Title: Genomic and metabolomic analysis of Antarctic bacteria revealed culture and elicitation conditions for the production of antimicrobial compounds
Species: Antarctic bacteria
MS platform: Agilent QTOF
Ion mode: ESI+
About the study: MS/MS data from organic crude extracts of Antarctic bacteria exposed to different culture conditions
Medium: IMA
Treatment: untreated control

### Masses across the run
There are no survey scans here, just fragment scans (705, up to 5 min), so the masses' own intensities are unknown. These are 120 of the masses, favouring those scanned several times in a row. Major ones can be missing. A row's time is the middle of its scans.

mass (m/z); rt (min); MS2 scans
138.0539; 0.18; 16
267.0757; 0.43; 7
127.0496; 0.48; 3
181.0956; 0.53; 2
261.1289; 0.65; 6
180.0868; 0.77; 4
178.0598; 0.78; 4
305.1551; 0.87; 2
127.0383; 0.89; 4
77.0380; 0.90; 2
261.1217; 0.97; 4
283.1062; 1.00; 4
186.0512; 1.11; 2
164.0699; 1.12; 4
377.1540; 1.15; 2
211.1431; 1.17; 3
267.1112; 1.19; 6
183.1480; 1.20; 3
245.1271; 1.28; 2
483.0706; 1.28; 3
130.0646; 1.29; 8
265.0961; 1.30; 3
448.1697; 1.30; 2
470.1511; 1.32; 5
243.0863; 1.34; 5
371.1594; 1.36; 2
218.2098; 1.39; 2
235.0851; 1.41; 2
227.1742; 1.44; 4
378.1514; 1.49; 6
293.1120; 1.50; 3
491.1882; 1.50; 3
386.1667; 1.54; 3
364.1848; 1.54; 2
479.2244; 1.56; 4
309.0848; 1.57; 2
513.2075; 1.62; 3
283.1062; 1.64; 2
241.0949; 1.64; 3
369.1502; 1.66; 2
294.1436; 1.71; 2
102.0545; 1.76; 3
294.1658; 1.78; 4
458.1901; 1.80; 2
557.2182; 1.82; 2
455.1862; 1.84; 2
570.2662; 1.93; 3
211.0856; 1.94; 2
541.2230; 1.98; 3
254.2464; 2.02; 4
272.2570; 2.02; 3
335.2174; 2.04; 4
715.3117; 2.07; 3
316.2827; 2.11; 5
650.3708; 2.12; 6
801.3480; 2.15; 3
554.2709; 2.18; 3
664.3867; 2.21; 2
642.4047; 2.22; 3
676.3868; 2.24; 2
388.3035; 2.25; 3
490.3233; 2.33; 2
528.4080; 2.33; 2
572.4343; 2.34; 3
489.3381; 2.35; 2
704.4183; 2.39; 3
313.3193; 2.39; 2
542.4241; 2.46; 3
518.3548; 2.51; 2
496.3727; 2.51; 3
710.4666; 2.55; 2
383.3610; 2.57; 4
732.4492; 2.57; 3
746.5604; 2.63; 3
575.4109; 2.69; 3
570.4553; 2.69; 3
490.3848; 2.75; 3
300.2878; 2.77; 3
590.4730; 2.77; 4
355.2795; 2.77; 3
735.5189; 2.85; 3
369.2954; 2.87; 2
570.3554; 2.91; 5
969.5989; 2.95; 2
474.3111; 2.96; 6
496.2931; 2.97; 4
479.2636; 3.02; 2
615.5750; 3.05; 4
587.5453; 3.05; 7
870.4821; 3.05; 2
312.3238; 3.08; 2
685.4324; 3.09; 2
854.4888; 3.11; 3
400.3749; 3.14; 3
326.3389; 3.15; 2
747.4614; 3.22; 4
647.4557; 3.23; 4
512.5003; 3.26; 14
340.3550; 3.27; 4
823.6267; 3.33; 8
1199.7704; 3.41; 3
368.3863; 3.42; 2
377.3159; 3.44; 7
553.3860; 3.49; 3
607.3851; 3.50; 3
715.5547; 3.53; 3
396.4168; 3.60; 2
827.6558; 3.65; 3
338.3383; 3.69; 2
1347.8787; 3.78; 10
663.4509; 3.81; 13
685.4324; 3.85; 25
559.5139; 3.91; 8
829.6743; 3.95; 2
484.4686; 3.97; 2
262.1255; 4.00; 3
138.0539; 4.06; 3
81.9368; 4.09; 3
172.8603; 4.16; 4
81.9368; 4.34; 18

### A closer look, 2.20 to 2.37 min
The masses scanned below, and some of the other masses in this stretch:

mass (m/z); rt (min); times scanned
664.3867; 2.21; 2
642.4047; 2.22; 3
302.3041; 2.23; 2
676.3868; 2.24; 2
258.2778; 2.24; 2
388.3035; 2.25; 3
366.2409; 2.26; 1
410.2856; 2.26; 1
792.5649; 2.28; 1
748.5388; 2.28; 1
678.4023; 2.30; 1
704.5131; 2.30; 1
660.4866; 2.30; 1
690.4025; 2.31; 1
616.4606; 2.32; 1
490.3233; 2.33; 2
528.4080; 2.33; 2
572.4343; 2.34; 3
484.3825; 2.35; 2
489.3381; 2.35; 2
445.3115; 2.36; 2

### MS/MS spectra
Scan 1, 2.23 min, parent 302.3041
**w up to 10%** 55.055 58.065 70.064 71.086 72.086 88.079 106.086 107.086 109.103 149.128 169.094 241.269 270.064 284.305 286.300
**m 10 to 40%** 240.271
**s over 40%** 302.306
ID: Ion formula C18H40NO2+; adduct and structure open.

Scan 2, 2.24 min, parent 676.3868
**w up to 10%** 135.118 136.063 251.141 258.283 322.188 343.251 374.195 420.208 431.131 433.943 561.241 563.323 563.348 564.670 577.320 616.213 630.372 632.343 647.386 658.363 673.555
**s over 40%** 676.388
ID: Ion formula probably C32H55N5NaO9+. This ion alone may not settle the call. Confidence 0.70.
Peak formulas, by exact mass:
m/z 135.118 C10H15+
m/z 343.251 C20H31N4O+
m/z 431.131 C20H24NaO9+
m/z 632.343 C31H51N3NaO9+ loss of CH4N2
m/z 676.388 C32H55N5NaO9+ precursor

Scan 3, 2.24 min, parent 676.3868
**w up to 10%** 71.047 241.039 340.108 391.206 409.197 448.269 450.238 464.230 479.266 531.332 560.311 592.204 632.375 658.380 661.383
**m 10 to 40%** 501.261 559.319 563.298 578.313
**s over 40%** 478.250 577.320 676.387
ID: Ion formula probably C32H55N5NaO9+. This ion alone may not settle the call. Confidence 0.72.
Peak formulas, by exact mass:
m/z 450.238 C17H37N3NaO9+
m/z 658.380 C32H53N5NaO8+ loss of H2O
m/z 676.387 C32H55N5NaO9+ precursor

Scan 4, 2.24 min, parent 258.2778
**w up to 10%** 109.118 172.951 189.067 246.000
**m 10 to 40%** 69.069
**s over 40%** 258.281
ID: Ion formula probably C16H36NO+. A better scan would help confirm this.

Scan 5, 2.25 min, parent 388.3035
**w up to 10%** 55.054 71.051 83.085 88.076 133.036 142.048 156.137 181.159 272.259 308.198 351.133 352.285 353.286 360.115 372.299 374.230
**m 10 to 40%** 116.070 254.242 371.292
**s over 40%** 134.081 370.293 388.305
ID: Likely formula C21H41NO5 ([M+H]+, ion C21H42NO5+). Confidence 0.76.
Peak formulas, by exact mass:
m/z 55.054 C4H7+
m/z 83.085 C6H11+
m/z 88.076 C4H10NO+
m/z 116.070 C5H10NO2+
m/z 134.081 C5H12NO3+
m/z 156.137 C9H18NO+
m/z 272.259 C16H34NO2+
m/z 352.285 C21H38NO3+ loss of 2 H2O
m/z 370.293 C21H40NO4+ loss of H2O
m/z 388.305 C21H42NO5+ precursor

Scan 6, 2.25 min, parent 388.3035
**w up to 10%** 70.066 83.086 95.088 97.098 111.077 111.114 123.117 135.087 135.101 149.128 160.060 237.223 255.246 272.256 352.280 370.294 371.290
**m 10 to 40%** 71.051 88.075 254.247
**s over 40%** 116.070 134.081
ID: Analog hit: 3-hydroxyhexadecanoyl homoserine | CCCCCCCCCCCCCC(O)CC(=O)NC(CCO)C(=O)O | [M+H]+ | delta +14.0157 | +CH2. So [M+H]+ of C21H41NO5. Probably one more CH2 (methylated form or homolog); the site is not known. The scaffold is a hypothesis.
Peak formulas, by exact mass:
m/z 70.066 C4H8N+
m/z 83.086 C6H11+
m/z 88.075 C4H10NO+
m/z 116.070 C5H10NO2+
m/z 123.117 C9H15+
m/z 134.081 C5H12NO3+
m/z 160.060 C6H10NO4+
m/z 237.223 C16H29O+
m/z 254.247 C16H32NO+
m/z 352.280 C21H38NO3+ loss of 2 H2O
m/z 370.294 C21H40NO4+ loss of H2O

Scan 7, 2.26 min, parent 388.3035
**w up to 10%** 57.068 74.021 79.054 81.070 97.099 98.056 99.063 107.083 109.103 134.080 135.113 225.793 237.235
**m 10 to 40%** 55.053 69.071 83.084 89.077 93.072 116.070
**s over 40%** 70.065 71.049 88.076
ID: Ion formula C21H42NO5+; adduct and structure open. Confidence 0.92.
Peak formulas, by exact mass:
m/z 55.053 C4H7+
m/z 57.068 C4H9+
m/z 70.065 C4H8N+
m/z 71.049 C4H7O+
m/z 79.054 C6H7+
m/z 81.070 C6H9+
m/z 83.084 C6H11+
m/z 88.076 C4H10NO+
m/z 97.099 C7H13+
m/z 116.070 C5H10NO2+
m/z 134.080 C5H12NO3+

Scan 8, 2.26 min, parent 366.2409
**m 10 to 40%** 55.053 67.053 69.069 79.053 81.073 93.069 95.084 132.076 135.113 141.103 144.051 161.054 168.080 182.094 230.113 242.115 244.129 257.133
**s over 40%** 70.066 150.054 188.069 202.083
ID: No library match. Formula: undetermined. Small ions: 141.103 C7H13N2O+, 70.066 C4H8N+, 69.069 C5H9+, 55.053 C4H7+. Commonly read as 70.066 (proline immonium), though other structures fit.

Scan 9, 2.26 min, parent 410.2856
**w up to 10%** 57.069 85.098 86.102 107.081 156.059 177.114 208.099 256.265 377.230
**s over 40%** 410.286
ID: Comes out with scan 5, and the two masses fit one molecule, C21H41NO5, as [M+H]+ there and [M+Na]+ here. The ion is then C21H41NNaO5+.
Peak formulas, by exact mass:
m/z 57.069 C4H9+
m/z 256.265 C16H34NO+
m/z 410.286 C21H41NNaO5+ precursor

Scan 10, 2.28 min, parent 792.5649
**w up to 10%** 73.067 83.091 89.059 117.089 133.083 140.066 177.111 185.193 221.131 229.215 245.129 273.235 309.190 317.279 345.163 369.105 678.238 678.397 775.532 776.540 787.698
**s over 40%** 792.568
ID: Ion formula probably C38H82NO15+. A better scan would help confirm this.

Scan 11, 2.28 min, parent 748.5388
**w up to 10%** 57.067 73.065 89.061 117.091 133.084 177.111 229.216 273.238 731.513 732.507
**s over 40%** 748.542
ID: Ion formula C36H78NO14+; adduct and structure open. Confidence 0.97.
Peak formulas, by exact mass:
m/z 73.065 C4H9O+
m/z 89.061 C4H9O2+
m/z 117.091 C6H13O2+
m/z 133.084 C6H13O3+
m/z 177.111 C8H17O4+
m/z 229.216 C14H29O2+
m/z 731.513 C36H75O14+ loss of NH3
m/z 732.507 C35H74NO14+ loss of CH4
m/z 748.542 C36H78NO14+ precursor

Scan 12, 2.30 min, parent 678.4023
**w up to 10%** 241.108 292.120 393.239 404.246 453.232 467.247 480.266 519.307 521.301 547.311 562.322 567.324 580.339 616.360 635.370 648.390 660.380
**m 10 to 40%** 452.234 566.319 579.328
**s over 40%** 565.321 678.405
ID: Ion formula probably C32H57N5NaO9+. This ion alone may not settle the call. Confidence 0.72.
Peak formulas, by exact mass:
m/z 648.390 C31H55N5NaO8+ loss of CH2O
m/z 678.405 C32H57N5NaO9+ precursor

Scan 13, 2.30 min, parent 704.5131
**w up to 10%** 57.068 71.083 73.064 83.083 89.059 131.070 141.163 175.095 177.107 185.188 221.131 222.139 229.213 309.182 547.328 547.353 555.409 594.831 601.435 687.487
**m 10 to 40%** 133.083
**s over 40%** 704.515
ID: Likely formula C34H70O13 ([M+NH4]+, ion C34H74NO13+).

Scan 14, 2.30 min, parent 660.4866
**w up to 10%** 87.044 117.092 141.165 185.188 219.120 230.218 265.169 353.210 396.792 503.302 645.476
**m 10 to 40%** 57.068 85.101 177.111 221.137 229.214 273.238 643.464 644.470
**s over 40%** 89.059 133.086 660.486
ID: Tentatively CCCCCCCCCCOCCOCCOCCOCCOCCOCCOCCOCCOCCOCCOCCO or a related isomer (C32H66O12, [M+NH4]+). Confidence 0.56.
Peak formulas, by exact mass:
m/z 57.068 C4H9+
m/z 85.101 C6H13+
m/z 87.044 C4H7O2+
m/z 89.059 C4H9O2+
m/z 117.092 C6H13O2+
m/z 133.086 C6H13O3+
m/z 141.165 C10H21+
m/z 177.111 C8H17O4+
m/z 185.188 C12H25O+
m/z 219.120 C10H19O5+
m/z 221.137 C10H21O5+
m/z 229.214 C14H29O2+
m/z 353.210 C23H29O3+
m/z 503.302 C22H47O12+
m/z 643.464 C32H67O12+ loss of NH3
m/z 660.486 C32H70NO12+ precursor

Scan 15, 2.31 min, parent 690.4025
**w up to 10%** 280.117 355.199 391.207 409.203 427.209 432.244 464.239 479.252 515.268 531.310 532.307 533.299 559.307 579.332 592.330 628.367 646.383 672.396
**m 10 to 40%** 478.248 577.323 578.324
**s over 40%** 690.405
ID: Ion formula probably C33H57N5NaO9+. Confidence 0.57.
Possible structures for C33H57N5O9 [M+Na]+ (probability):
Stephensiolide F, CCCCCCC=CCCCC(=O)NC1C(=O)NC(CO)C(=O)NC(CO)C(=O)NC(C(C)C)C(=O)NC(C(C)CC)C(=O)OC1C: 0.21
something else: 0.79
Peak formulas, by exact mass:
m/z 672.396 C33H55N5NaO8+ loss of H2O
m/z 690.405 C33H57N5NaO9+ precursor

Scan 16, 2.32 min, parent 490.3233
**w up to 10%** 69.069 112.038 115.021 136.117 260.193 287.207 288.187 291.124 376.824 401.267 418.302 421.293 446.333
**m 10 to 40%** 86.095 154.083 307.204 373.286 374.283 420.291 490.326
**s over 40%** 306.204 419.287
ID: Likely formula C25H45N3O5 ([M+Na]+, ion C25H45N3NaO5+). Confidence 0.72.
Peak formulas, by exact mass:
m/z 69.069 C5H9+
m/z 86.095 C5H12N+
m/z 287.207 C16H28N2NaO+
m/z 288.187 C11H27N3NaO4+
m/z 307.204 C22H27O+
m/z 373.286 C23H37N2O2+
m/z 374.283 C22H36N3O2+
m/z 446.333 C24H45N3NaO3+ loss of CO2
m/z 490.326 C25H45N3NaO5+ precursor

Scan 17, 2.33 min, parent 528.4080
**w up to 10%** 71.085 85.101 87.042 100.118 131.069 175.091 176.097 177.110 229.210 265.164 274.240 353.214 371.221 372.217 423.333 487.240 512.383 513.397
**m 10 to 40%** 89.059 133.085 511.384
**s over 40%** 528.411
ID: Likely formula C26H54O9 ([M+NH4]+, ion C26H58NO9+). Confidence 0.91.
Possible structures for C26H54O9 [M+NH4]+ (probability):
CCCCCCCCCCOCCOCCOCCOCCOCCOCCOCCOCCO: 0.49
CC(C)CCCCCCCOCCOCCOCCOCCOCCOCCOCCOCCO: 0.05
something else: 0.46
Peak formulas, by exact mass:
m/z 71.085 C5H11+
m/z 85.101 C6H13+
m/z 89.059 C4H9O2+
m/z 131.069 C6H11O3+
m/z 133.085 C6H13O3+
m/z 177.110 C8H17O4+
m/z 265.164 C12H25O6+
m/z 511.384 C26H55O9+ loss of NH3
m/z 528.411 C26H58NO9+ precursor

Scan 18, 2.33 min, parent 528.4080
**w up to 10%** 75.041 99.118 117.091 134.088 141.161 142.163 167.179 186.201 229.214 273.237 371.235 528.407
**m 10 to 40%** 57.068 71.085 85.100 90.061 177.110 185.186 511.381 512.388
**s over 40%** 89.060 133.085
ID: Tentatively CCCCCCCCCCOCCOCCOCCOCCOCCOCCOCCOCCO or a related isomer (C26H54O9, [M+NH4]+). Confidence 0.68. Class: Organooxygen compounds.
Peak formulas, by exact mass:
m/z 57.068 C4H9+
m/z 71.085 C5H11+
m/z 85.100 C6H13+
m/z 89.060 C4H9O2+
m/z 117.091 C6H13O2+
m/z 133.085 C6H13O3+
m/z 177.110 C8H17O4+
m/z 229.214 C14H29O2+
m/z 511.381 C26H55O9+ loss of NH3
m/z 528.407 C26H58NO9+ precursor

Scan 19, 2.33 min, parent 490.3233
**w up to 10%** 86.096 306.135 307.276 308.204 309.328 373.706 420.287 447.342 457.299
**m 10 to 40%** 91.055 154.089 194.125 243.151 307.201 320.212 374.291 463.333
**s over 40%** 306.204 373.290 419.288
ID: Likely formula C25H45N3O5 ([M+Na]+, ion C25H45N3NaO5+). A better scan would help confirm this. Confidence 0.72.
Peak formulas, by exact mass:
m/z 86.096 C5H12N+
m/z 91.055 C7H7+
m/z 194.125 C8H17N3NaO+
m/z 373.290 C21H41O5+
m/z 374.291 C20H40NO5+
m/z 420.287 C23H38N3O4+

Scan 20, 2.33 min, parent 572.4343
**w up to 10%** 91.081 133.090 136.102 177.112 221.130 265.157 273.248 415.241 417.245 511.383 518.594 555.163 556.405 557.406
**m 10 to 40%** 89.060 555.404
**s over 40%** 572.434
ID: Ion formula C28H62NO10+; adduct and structure open. Confidence 0.97.
Peak formulas, by exact mass:
m/z 89.060 C4H9O2+
m/z 177.112 C8H17O4+
m/z 221.130 C17H17+
m/z 265.157 C19H21O+
m/z 511.383 C26H55O9+ loss of C2H7NO
m/z 555.404 C28H59O10+ loss of NH3
m/z 572.434 C28H62NO10+ precursor

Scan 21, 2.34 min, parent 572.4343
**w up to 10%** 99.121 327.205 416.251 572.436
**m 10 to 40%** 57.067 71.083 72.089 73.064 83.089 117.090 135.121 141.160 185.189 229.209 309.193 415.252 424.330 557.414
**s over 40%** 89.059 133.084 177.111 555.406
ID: Tentatively CCCCCCCCCCOCCOCCOCCOCCOCCOCCOCCOCCOCCO or a related isomer (C28H58O10, [M+NH4]+). Confidence 0.51.
Peak formulas, by exact mass:
m/z 73.064 C4H9O+
m/z 89.059 C4H9O2+
m/z 117.090 C6H13O2+
m/z 133.084 C6H13O3+
m/z 177.111 C8H17O4+
m/z 185.189 C12H25O+
m/z 415.252 C18H39O10+
m/z 416.251 C17H38NO10+
m/z 555.406 C28H59O10+ loss of NH3
m/z 572.436 C28H62NO10+ precursor

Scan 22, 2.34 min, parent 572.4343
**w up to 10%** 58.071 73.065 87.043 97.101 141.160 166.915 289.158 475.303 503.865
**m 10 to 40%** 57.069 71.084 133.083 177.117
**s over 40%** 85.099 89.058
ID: Tentatively CCCCCCCCCCOCCOCCOCCOCCOCCOCCOCCOCCOCCO or a related isomer (C28H58O10, [M+NH4]+). Confidence 0.51.
Peak formulas, by exact mass:
m/z 57.069 C4H9+
m/z 71.084 C5H11+
m/z 73.065 C4H9O+
m/z 85.099 C6H13+
m/z 89.058 C4H9O2+
m/z 97.101 C7H13+

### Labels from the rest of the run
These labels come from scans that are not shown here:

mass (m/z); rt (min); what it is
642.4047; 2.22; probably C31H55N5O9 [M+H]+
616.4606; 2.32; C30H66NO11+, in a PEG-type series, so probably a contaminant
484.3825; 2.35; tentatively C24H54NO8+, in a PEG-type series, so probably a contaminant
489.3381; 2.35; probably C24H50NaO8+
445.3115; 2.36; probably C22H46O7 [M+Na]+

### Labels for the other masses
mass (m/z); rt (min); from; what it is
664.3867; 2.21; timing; probably [M+Na]+ of the molecule that gives 642.4047 (C31H55N5O9)
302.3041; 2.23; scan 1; probably C18H40NO2+
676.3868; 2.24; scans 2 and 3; tentatively C32H55N5NaO9+
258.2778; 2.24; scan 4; tentatively C16H36NO+
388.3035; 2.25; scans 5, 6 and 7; probably C21H41NO5 [M+H]+
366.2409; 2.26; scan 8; unknown
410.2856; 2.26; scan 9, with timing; probably [M+Na]+ of the molecule that gives 388.3035 (C21H41NO5)
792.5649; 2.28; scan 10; tentatively C38H82NO15+, in a PEG-type series, so probably a contaminant
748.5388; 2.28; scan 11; C36H78NO14+, in a PEG-type series, so probably a contaminant
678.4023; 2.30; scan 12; tentatively C32H57N5NaO9+
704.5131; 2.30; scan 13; probably C34H70O13 [M+NH4]+, in a PEG-type series, so probably a contaminant
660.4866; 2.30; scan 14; tentatively CCCCCCCCCCOCCOCCOCCOCCOCCOCCOCCOCCOCCOCCOCCO or an isomer, C32H66O12 [M+NH4]+, usually a lab contaminant
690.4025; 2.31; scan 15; tentatively C33H57N5NaO9+
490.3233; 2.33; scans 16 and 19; probably C25H45N3O5 [M+Na]+
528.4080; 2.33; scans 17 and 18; tentatively CCCCCCCCCCOCCOCCOCCOCCOCCOCCOCCOCCO or an isomer, C26H54O9 [M+NH4]+, usually a lab contaminant
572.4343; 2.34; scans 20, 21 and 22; tentatively CCCCCCCCCCOCCOCCOCCOCCOCCOCCOCCOCCOCCO or an isomer, C28H58O10 [M+NH4]+, usually a lab contaminant

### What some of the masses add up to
- At 2.22 min, 2 masses probably come from one molecule, C31H55N5O9: 642.4047 [M+H]+ and 664.3867 [M+Na]+.
- At 2.25 min, 2 masses probably come from one molecule, C21H41NO5: 388.3035 [M+H]+ and 410.2856 [M+Na]+.